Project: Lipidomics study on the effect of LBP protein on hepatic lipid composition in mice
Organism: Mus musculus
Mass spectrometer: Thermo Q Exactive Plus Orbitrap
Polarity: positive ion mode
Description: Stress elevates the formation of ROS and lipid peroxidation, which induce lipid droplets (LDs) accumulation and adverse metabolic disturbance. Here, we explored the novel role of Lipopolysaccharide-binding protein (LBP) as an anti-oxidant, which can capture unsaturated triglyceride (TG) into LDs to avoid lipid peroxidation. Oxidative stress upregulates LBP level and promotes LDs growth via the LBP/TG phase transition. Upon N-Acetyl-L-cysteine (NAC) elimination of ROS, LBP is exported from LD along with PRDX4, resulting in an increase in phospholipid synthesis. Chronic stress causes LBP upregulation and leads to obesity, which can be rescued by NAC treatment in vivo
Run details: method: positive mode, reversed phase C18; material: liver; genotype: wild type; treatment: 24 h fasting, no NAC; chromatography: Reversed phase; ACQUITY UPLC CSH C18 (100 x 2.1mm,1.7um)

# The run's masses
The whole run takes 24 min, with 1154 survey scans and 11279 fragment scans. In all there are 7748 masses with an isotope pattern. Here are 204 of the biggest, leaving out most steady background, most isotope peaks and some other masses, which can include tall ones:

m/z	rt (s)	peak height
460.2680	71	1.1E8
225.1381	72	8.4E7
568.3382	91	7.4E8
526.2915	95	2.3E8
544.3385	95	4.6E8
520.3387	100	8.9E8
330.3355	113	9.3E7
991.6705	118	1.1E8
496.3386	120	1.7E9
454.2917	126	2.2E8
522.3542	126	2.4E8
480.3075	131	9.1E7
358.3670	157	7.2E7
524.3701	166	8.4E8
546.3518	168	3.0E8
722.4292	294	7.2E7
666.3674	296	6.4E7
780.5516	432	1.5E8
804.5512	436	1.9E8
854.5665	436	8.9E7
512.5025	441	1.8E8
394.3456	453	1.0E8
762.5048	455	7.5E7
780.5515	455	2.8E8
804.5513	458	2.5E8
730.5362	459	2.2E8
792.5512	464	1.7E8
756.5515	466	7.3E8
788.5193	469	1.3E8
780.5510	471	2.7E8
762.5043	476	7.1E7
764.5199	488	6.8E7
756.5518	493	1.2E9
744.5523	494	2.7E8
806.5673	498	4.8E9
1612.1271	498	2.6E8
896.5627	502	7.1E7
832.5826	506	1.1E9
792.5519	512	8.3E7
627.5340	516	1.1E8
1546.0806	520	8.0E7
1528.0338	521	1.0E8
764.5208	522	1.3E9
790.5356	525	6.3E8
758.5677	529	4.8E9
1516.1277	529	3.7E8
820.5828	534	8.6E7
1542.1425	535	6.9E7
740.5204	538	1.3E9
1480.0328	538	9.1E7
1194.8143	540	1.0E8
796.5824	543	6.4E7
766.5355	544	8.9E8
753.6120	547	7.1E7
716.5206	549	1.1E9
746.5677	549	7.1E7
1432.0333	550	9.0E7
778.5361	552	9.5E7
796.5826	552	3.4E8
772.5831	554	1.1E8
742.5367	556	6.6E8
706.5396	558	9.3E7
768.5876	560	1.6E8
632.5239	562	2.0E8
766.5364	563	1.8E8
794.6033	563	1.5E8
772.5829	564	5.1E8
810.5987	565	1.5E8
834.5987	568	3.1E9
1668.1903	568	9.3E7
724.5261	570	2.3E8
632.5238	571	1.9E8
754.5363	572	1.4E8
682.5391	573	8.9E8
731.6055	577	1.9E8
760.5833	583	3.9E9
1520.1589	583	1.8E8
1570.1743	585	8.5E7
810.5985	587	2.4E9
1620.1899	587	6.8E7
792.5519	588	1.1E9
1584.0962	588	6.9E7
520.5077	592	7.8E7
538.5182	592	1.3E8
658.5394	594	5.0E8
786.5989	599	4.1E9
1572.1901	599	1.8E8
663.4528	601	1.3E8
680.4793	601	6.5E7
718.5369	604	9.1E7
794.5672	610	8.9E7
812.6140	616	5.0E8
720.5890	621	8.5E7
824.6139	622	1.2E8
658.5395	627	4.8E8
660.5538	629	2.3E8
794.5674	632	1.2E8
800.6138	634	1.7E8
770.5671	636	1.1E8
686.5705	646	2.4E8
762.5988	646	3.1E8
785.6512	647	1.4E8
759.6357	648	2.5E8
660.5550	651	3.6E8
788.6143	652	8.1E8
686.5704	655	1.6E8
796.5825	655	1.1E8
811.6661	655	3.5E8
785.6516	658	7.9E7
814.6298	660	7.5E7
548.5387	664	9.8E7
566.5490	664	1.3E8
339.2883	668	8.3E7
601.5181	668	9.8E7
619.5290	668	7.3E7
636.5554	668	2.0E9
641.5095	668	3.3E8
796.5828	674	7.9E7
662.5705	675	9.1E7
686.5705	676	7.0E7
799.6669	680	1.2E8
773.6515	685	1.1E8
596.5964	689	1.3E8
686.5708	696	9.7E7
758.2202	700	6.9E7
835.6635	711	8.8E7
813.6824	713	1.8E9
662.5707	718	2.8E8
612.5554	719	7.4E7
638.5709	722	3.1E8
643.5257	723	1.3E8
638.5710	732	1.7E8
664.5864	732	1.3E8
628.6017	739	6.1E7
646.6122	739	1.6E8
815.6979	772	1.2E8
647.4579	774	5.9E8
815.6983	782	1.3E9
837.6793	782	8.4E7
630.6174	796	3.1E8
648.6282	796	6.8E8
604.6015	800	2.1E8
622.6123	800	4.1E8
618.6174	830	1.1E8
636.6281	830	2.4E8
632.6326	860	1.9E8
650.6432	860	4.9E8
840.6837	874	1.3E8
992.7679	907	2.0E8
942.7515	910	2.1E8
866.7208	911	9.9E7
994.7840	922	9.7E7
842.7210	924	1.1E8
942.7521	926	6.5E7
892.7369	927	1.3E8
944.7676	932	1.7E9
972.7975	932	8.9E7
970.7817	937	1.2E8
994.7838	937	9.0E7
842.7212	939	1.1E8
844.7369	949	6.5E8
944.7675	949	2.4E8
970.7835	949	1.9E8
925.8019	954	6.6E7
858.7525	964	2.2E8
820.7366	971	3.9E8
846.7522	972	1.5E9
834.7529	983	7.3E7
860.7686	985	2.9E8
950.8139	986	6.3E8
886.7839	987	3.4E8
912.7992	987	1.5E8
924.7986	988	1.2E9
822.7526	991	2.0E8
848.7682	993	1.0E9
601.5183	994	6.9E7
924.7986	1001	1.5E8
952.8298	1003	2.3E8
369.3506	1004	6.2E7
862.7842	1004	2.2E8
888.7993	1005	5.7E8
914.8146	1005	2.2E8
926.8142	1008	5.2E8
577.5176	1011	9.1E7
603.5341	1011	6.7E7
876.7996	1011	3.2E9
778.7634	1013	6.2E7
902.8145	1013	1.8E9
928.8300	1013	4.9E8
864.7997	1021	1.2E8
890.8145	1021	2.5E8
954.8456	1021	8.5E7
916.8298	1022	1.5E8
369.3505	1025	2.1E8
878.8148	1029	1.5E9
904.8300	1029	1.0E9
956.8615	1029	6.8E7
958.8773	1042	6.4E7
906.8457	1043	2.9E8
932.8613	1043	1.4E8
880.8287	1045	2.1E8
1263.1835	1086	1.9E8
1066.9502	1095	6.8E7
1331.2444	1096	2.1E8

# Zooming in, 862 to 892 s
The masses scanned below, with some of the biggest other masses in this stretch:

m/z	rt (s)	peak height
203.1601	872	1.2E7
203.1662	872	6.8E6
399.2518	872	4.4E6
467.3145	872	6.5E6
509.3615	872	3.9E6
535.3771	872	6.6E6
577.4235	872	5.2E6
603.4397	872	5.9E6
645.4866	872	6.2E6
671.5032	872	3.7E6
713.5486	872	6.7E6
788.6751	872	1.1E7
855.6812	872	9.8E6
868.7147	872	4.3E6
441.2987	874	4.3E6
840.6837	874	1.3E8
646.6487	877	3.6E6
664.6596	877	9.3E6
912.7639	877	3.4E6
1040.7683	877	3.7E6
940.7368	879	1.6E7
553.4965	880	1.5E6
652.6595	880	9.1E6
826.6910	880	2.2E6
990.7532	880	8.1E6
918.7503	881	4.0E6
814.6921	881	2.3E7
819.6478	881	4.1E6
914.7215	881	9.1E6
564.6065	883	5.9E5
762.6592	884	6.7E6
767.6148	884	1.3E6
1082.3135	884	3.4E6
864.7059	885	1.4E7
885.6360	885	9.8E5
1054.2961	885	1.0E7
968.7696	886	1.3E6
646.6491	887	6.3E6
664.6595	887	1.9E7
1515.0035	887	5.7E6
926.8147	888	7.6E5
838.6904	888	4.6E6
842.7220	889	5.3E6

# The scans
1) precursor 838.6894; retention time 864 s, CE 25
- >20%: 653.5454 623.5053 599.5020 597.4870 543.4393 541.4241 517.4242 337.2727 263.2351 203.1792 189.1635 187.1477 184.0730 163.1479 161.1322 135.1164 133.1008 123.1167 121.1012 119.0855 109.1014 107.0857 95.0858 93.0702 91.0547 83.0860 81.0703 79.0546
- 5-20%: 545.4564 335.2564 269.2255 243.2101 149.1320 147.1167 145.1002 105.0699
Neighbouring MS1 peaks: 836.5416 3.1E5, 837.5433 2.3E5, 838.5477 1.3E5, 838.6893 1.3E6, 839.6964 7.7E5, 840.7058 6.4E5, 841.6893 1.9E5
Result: triacylglycerol; TG 50:7; C53H88O6; [M+NH4]+.
Fragment ions:
79.0546: C6H7+
81.0703: C6H9+
83.0860: C6H11+
91.0547: C7H7+
93.0702: C7H9+
95.0858: C7H11+
105.0699: C8H9+
107.0857: C8H11+
109.1014: C8H13+
119.0855: C9H11+
121.1012: C9H13+
123.1167: C9H15+
133.1008: C10H13+
135.1164: C10H15+
147.1167: C11H15+
149.1320: C11H17+
161.1322: C12H17+
163.1479: C12H19+
187.1477: C14H19+
189.1635: C14H21+
203.1792: C15H23+
243.2101: C18H27+
337.2727: C21H37O3+
517.4242: C33H57O4+
541.4241: C35H57O4+
543.4393: C35H59O4+
545.4564: C35H61O4+
597.4870: C39H65O4+
599.5020: C39H67O4+
623.5053: C41H67O4+

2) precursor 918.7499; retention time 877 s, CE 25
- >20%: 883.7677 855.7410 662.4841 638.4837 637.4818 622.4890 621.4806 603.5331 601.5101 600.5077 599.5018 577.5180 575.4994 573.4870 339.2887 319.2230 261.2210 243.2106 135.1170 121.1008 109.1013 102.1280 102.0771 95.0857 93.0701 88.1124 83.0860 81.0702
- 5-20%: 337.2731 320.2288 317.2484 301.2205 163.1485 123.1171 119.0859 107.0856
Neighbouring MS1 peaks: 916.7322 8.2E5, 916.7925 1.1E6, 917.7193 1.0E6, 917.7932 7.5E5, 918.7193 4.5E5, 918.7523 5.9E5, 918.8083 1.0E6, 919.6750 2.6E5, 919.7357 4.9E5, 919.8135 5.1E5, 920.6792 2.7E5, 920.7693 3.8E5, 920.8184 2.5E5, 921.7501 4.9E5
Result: Ion formula C57H101NNaO6+; adduct and structure open. Another ion of the same compound would help confirm this.
Fragment ions:
81.0702: C6H9+
83.0860: C6H11+
88.1124: C5H14N+
93.0701: C7H9+
95.0857: C7H11+
102.1280: C6H16N+
107.0856: C8H11+
109.1013: C8H13+
119.0859: C9H11+
121.1008: C9H13+
123.1171: C9H15+
135.1170: C10H15+
163.1485: C12H19+
243.2106: C18H27+
261.2210: C18H29O+
317.2484: C21H33O2+
575.4994: C35H68NaO4+
601.5101: C38H67NO4+•

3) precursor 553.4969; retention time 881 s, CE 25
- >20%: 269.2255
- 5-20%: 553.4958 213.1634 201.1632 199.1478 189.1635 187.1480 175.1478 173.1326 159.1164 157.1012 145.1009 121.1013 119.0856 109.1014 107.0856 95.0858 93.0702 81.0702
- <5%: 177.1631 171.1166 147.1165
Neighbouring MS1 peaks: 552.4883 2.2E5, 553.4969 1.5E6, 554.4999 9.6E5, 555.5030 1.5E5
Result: Ion formula C38H65O2+; adduct and structure open.
Fragment ions:
81.0702: C6H9+
93.0702: C7H9+
95.0858: C7H11+
107.0856: C8H11+
109.1014: C8H13+
119.0856: C9H11+
121.1013: C9H13+
145.1009: C11H13+
147.1165: C11H15+
157.1012: C12H13+
159.1164: C12H15+
171.1166: C13H15+
173.1326: C13H17+
175.1478: C13H19+
177.1631: C13H21+
187.1480: C14H19+
189.1635: C14H21+
199.1478: C15H19+
201.1632: C15H21+
213.1634: C16H21+
269.2255: C20H29+
553.4958: C38H65O2+ precursor

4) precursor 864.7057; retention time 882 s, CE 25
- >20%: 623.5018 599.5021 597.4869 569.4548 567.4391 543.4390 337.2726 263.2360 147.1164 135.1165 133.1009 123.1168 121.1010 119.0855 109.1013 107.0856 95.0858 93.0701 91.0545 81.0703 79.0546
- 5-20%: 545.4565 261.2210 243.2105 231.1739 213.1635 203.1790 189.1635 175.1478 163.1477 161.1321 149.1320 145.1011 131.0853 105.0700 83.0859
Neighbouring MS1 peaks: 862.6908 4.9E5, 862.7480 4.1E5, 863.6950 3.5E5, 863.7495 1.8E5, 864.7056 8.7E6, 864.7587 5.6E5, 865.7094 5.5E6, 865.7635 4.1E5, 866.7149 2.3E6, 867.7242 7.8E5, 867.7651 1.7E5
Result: Lipid: TG 52:8 (C55H90O6, [M+NH4]+).
Fragment ions:
79.0546: C6H7+
81.0703: C6H9+
83.0859: C6H11+
91.0545: C7H7+
93.0701: C7H9+
95.0858: C7H11+
105.0700: C8H9+
107.0856: C8H11+
109.1013: C8H13+
119.0855: C9H11+
121.1010: C9H13+
123.1168: C9H15+
131.0853: C10H11+
133.1009: C10H13+
135.1165: C10H15+
145.1011: C11H13+
147.1164: C11H15+
149.1320: C11H17+
161.1321: C12H17+
163.1477: C12H19+
175.1478: C13H19+
189.1635: C14H21+
203.1790: C15H23+
213.1635: C16H21+
231.1739: C16H23O+
243.2105: C18H27+
261.2210: C18H29O+
545.4565: C35H61O4+
567.4391: C37H59O4+
569.4548: C37H61O4+
597.4869: C39H65O4+
599.5021: C39H67O4+
623.5018: C41H67O4+

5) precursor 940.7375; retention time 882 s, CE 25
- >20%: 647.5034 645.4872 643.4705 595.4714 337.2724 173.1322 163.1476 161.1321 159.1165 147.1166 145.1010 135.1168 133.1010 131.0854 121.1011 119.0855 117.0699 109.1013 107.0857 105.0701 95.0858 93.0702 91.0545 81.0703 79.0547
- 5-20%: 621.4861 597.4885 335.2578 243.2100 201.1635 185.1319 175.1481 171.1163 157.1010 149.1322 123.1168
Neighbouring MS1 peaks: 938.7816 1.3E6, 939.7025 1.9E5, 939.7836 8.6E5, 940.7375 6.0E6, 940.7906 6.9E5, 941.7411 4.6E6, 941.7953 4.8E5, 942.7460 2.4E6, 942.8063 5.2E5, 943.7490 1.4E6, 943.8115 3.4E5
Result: Lipid: TG 58:12 (C61H94O6, [M+NH4]+).
Fragment ions:
79.0547: C6H7+
81.0703: C6H9+
91.0545: C7H7+
93.0702: C7H9+
95.0858: C7H11+
105.0701: C8H9+
107.0857: C8H11+
109.1013: C8H13+
117.0699: C9H9+
119.0855: C9H11+
121.1011: C9H13+
123.1168: C9H15+
131.0854: C10H11+
133.1010: C10H13+
135.1168: C10H15+
145.1010: C11H13+
147.1166: C11H15+
149.1322: C11H17+
157.1010: C12H13+
159.1165: C12H15+
161.1321: C12H17+
163.1476: C12H19+
171.1163: C13H15+
173.1322: C13H17+
175.1481: C13H19+
185.1319: C14H17+
201.1635: C15H21+
243.2100: C18H27+
335.2578: C21H35O3+
595.4714: C39H63O4+
597.4885: C39H65O4+
621.4861: C41H65O4+
643.4705: C43H63O4+
645.4872: C43H65O4+
647.5034: C43H67O4+

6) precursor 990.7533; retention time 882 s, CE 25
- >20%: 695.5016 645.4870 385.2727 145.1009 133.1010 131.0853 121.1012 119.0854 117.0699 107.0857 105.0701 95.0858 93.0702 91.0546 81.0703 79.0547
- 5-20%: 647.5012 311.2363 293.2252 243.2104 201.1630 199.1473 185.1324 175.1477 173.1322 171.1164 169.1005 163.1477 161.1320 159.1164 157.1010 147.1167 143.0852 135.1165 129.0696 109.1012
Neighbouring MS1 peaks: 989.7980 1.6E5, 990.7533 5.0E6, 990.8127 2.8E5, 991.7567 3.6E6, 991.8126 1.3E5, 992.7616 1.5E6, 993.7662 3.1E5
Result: Ion formula C65H100NO6+; adduct and structure open.
Fragment ions:
79.0547: C6H7+
81.0703: C6H9+
91.0546: C7H7+
93.0702: C7H9+
95.0858: C7H11+
105.0701: C8H9+
107.0857: C8H11+
109.1012: C8H13+
117.0699: C9H9+
119.0854: C9H11+
121.1012: C9H13+
129.0696: C10H9+
131.0853: C10H11+
133.1010: C10H13+
135.1165: C10H15+
143.0852: C11H11+
145.1009: C11H13+
147.1167: C11H15+
157.1010: C12H13+
159.1164: C12H15+
161.1320: C12H17+
163.1477: C12H19+
169.1005: C13H13+
171.1164: C13H15+
173.1322: C13H17+
175.1477: C13H19+
185.1324: C14H17+
243.2104: C18H27+
311.2363: C22H31O+
385.2727: C25H37O3+
645.4870: C43H65O4+
695.5016: C47H67O4+

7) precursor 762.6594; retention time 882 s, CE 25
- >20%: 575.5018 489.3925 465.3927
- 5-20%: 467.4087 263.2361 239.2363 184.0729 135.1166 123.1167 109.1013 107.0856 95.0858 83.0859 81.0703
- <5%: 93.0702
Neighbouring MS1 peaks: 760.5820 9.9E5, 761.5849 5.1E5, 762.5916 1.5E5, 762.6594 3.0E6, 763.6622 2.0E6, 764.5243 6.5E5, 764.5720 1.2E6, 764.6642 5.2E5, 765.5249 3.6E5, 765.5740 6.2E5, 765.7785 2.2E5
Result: triacylglycerol; TG 44:3; C47H84O6; [M+NH4]+.
Fragment ions:
81.0703: C6H9+
83.0859: C6H11+
93.0702: C7H9+
95.0858: C7H11+
107.0856: C8H11+
109.1013: C8H13+
123.1167: C9H15+
135.1166: C10H15+
239.2363: C16H31O+
263.2361: C18H31O+
465.3927: C29H53O4+
467.4087: C29H55O4+
489.3925: C31H53O4+
575.5018: C37H67O4+

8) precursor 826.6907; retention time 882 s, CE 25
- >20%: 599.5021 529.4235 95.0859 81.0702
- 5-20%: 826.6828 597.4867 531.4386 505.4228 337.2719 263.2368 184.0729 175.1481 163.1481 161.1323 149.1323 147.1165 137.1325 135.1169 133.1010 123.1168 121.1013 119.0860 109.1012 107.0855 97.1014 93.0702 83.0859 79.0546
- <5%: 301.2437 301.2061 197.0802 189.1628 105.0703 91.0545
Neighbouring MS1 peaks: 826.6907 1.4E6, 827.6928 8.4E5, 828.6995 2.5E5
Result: Lipid: TG 49:6 (C52H88O6, [M+NH4]+).
Fragment ions:
79.0546: C6H7+
81.0702: C6H9+
83.0859: C6H11+
91.0545: C7H7+
93.0702: C7H9+
95.0859: C7H11+
97.1014: C7H13+
105.0703: C8H9+
107.0855: C8H11+
109.1012: C8H13+
119.0860: C9H11+
121.1013: C9H13+
123.1168: C9H15+
133.1010: C10H13+
135.1169: C10H15+
137.1325: C10H17+
147.1165: C11H15+
149.1323: C11H17+
161.1323: C12H17+
163.1481: C12H19+
175.1481: C13H19+
197.0802: C10H13O4+
263.2368: C18H31O+
529.4235: C34H57O4+
597.4867: C39H65O4+
599.5021: C39H67O4+

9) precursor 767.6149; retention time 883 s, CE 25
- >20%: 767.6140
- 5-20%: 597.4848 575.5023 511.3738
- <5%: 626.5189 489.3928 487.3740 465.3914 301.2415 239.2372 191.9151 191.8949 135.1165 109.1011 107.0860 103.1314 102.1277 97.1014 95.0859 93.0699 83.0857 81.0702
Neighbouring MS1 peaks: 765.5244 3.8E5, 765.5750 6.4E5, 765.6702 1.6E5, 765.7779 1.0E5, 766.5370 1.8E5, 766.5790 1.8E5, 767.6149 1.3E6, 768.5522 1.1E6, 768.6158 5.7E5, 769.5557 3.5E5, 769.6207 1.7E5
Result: Elutes with scan 7, and the two masses fit one molecule, C47H84O6, as [M+NH4]+ there and [M+Na]+ here. So this ion is probably C47H84NaO6+.
Fragment ions:
81.0702: C6H9+
83.0857: C6H11+
93.0699: C7H9+
95.0859: C7H11+
97.1014: C7H13+
107.0860: C8H11+
109.1011: C8H13+
135.1165: C10H15+
239.2372: C16H31O+
465.3914: C27H54NaO4+
597.4848: C37H66NaO4+
767.6140: C47H84NaO6+ precursor

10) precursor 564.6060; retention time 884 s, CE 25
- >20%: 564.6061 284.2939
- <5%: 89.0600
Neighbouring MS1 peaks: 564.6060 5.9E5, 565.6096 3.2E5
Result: Tentative composition C38H78NO+.
Chance of each structure for C38H77NO [M+H]+:
10% CCCCCCCCCCCCCCCCCCCCNC(=O)CCCCCCCCCCCCCCCCC (in silico)
90% something else
Fragment ions:
284.2939: C18H38NO+
564.6061: C38H78NO+ precursor

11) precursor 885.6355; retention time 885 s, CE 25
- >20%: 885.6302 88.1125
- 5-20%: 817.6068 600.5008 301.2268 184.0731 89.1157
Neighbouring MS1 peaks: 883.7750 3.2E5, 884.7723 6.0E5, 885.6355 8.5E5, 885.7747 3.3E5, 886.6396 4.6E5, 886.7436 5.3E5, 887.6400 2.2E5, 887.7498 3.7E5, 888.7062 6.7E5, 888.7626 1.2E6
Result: Elutes with scan 4, and together they fit one molecule, C55H90O6, as [M+NH4]+ there and [M+K]+ here. That would make the ion C55H90KO6+.

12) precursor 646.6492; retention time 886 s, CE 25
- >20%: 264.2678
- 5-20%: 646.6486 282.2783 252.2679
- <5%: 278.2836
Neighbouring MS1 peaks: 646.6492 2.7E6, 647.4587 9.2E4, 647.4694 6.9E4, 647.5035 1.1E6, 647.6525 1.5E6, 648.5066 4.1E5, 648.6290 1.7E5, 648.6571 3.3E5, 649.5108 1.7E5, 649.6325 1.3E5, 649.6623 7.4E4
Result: The fragments point to ceramide: Cer 18:1;O2/25:0, C43H85NO3, [M+H-H2O]+.
Fragment ions:
252.2679: C17H34N+
264.2678: C18H34N+
278.2836: C19H36N+
282.2783: C18H36NO+
646.6486: C43H84NO2+ precursor

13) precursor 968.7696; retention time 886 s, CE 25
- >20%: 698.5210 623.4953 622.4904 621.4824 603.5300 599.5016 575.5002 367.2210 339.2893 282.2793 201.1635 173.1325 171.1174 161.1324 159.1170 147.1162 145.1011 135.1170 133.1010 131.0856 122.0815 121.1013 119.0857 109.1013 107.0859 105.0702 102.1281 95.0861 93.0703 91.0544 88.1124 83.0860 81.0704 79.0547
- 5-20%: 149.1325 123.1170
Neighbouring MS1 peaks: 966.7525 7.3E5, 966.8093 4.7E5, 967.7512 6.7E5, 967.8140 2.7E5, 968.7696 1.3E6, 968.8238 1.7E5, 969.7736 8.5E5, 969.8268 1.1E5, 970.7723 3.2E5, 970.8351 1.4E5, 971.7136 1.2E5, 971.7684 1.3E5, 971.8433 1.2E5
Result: Ion formula C63H102NO6+; adduct and structure open. Likely class: Glycerolipids.
Fragment ions:
79.0547: C6H7+
81.0704: C6H9+
83.0860: C6H11+
91.0544: C7H7+
93.0703: C7H9+
95.0861: C7H11+
105.0702: C8H9+
107.0859: C8H11+
109.1013: C8H13+
119.0857: C9H11+
121.1013: C9H13+
123.1170: C9H15+
131.0856: C10H11+
133.1010: C10H13+
135.1170: C10H15+
145.1011: C11H13+
147.1162: C11H15+
149.1325: C11H17+
159.1170: C12H15+
161.1324: C12H17+
171.1174: C13H15+
173.1325: C13H17+
201.1635: C15H21+
282.2793: C18H36NO+
339.2893: C21H39O3+
599.5016: C39H67O4+

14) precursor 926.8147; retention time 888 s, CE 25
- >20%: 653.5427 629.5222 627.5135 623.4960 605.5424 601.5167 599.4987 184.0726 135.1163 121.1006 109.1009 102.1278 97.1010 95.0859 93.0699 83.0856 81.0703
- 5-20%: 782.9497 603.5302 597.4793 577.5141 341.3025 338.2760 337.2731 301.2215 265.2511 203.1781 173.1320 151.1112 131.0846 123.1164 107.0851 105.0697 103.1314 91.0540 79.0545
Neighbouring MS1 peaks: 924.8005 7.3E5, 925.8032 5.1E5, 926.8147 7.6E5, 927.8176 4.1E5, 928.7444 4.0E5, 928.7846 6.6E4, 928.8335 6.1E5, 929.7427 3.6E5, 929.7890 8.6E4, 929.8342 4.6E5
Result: Tentative composition C59H108NO6+.

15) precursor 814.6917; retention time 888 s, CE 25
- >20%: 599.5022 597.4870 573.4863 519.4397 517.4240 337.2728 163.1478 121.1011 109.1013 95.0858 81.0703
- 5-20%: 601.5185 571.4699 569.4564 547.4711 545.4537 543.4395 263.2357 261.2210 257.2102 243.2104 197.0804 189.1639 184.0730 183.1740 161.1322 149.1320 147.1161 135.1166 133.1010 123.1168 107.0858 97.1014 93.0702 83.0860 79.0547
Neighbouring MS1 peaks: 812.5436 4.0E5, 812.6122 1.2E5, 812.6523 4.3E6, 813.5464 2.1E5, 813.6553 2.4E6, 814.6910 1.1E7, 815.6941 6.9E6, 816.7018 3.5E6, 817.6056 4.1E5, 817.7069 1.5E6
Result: Lipid: TG 48:5 (C51H88O6, [M+NH4]+).
Fragment ions:
79.0547: C6H7+
81.0703: C6H9+
83.0860: C6H11+
93.0702: C7H9+
95.0858: C7H11+
97.1014: C7H13+
107.0858: C8H11+
109.1013: C8H13+
121.1011: C9H13+
123.1168: C9H15+
133.1010: C10H13+
135.1166: C10H15+
147.1161: C11H15+
149.1320: C11H17+
161.1322: C12H17+
163.1478: C12H19+
183.1740: C12H23O+
189.1639: C14H21+
197.0804: C10H13O4+
243.2104: C18H27+
261.2210: C18H29O+
337.2728: C21H37O3+
517.4240: C33H57O4+
519.4397: C33H59O4+
543.4395: C35H59O4+
547.4711: C35H63O4+
569.4564: C37H61O4+
573.4863: C37H65O4+
597.4870: C39H65O4+
599.5022: C39H67O4+
601.5185: C39H69O4+

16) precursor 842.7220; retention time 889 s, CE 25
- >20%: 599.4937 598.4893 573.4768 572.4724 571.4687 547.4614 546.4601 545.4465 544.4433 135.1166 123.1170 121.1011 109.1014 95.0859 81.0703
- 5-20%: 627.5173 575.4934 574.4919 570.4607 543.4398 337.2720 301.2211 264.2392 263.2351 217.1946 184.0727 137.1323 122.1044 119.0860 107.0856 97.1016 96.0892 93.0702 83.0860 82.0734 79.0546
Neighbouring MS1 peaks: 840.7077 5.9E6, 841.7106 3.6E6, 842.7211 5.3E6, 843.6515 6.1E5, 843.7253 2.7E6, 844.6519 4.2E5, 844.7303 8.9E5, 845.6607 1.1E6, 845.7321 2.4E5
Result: Ion formula C53H96NO6+; adduct and structure open.
Fragment ions:
79.0546: C6H7+
81.0703: C6H9+
83.0860: C6H11+
93.0702: C7H9+
95.0859: C7H11+
97.1016: C7H13+
107.0856: C8H11+
109.1014: C8H13+
119.0860: C9H11+
121.1011: C9H13+
123.1170: C9H15+
135.1166: C10H15+
137.1323: C10H17+
217.1946: C16H25+
543.4398: C35H59O4+
545.4465: C34H59NO4+•
547.4614: C34H61NO4+•
573.4768: C36H63NO4+•
575.4934: C36H65NO4+•
599.4937: C38H65NO4+•

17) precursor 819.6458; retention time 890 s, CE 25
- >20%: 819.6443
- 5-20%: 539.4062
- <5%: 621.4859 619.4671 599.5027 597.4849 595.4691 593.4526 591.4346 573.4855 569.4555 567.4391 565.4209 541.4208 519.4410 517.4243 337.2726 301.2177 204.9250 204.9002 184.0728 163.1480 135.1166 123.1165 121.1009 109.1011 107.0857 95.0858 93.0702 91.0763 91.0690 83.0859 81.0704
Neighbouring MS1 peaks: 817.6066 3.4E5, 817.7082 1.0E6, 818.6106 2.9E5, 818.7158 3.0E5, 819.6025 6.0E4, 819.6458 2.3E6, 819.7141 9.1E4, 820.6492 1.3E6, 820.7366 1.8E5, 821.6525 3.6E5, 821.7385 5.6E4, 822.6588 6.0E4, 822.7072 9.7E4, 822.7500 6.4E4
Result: Elutes with scan 15, and the two masses fit one molecule, C51H88O6, as [M+NH4]+ there and [M+Na]+ here. So this ion is probably C51H88NaO6+.
Fragment ions:
81.0704: C6H9+
83.0859: C6H11+
91.0763: C4H11O2+
93.0702: C7H9+
95.0858: C7H11+
107.0857: C8H11+
109.1011: C8H13+
121.1009: C9H13+
123.1165: C9H15+
135.1166: C10H15+
163.1480: C12H19+
301.2177: C20H29O2+
337.2726: C19H38NaO3+
539.4062: C33H56NaO4+
573.4855: C35H66NaO4+
593.4526: C37H62NaO4+
595.4691: C37H64NaO4+
597.4849: C37H66NaO4+
819.6443: C51H88NaO6+ precursor

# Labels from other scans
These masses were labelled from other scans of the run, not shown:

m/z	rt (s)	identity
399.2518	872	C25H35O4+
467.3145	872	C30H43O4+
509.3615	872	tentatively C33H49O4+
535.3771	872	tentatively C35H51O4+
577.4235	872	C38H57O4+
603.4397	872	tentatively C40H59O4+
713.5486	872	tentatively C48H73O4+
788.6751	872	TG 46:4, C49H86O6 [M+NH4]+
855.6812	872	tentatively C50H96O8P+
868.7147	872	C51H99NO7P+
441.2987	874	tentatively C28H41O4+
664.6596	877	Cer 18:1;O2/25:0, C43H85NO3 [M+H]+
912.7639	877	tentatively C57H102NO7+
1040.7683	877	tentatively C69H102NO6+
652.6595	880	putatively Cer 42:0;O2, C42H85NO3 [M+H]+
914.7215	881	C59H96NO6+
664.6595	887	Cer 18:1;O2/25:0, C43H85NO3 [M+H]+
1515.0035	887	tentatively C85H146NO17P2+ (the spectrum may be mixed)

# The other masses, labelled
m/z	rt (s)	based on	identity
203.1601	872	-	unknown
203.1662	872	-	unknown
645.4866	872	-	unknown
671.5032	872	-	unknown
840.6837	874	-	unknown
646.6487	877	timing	probably [M+H-H2O]+ of the molecule that gives 664.6596 (Cer 18:1;O2/25:0)
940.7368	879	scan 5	TG 58:12, C61H94O6 [M+NH4]+
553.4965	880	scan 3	C38H65O2+
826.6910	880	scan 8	TG 49:6, C52H88O6 [M+NH4]+
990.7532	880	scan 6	C65H100NO6+
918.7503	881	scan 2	probably C57H101NNaO6+
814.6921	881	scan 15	TG 48:5, C51H88O6 [M+NH4]+
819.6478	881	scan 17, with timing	probably [M+Na]+ of the molecule that gives 814.6921 (TG 48:5)
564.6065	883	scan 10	tentatively C38H78NO+
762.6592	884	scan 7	TG 44:3, C47H84O6 [M+NH4]+
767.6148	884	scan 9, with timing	probably [M+Na]+ of the molecule that gives 762.6592 (TG 44:3)
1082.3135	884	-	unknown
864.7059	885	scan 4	TG 52:8, C55H90O6 [M+NH4]+
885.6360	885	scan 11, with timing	probably [M+K]+ of the molecule that gives 864.7059 (TG 52:8)
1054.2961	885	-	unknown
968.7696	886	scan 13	C63H102NO6+
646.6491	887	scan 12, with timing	probably [M+H-H2O]+ of the molecule that gives 664.6595 (Cer 18:1;O2/25:0)
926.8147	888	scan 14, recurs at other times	tentatively C59H108NO6+ (perhaps background, or a peak's tail)
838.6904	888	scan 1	TG 50:7, C53H88O6 [M+NH4]+
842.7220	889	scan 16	C53H96NO6+

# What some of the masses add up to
- At 877 s, 2 masses probably come from one molecule, Cer 18:1;O2/25:0 (C43H85NO3): 664.6596 [M+H]+ and 646.6487 [M+H-H2O]+.
- At 881 s, 2 masses probably come from one molecule, TG 48:5 (C51H88O6): 814.6921 [M+NH4]+ and 819.6478 [M+Na]+.
- At 884 s, 2 masses probably come from one molecule, TG 44:3 (C47H84O6): 762.6592 [M+NH4]+ and 767.6148 [M+Na]+.
- At 885 s, 2 masses probably come from one molecule, TG 52:8 (C55H90O6): 864.7059 [M+NH4]+ and 885.6360 [M+K]+.
- At 887 s, 2 masses probably come from one molecule, Cer 18:1;O2/25:0 (C43H85NO3): 664.6595 [M+H]+ and 646.6491 [M+H-H2O]+.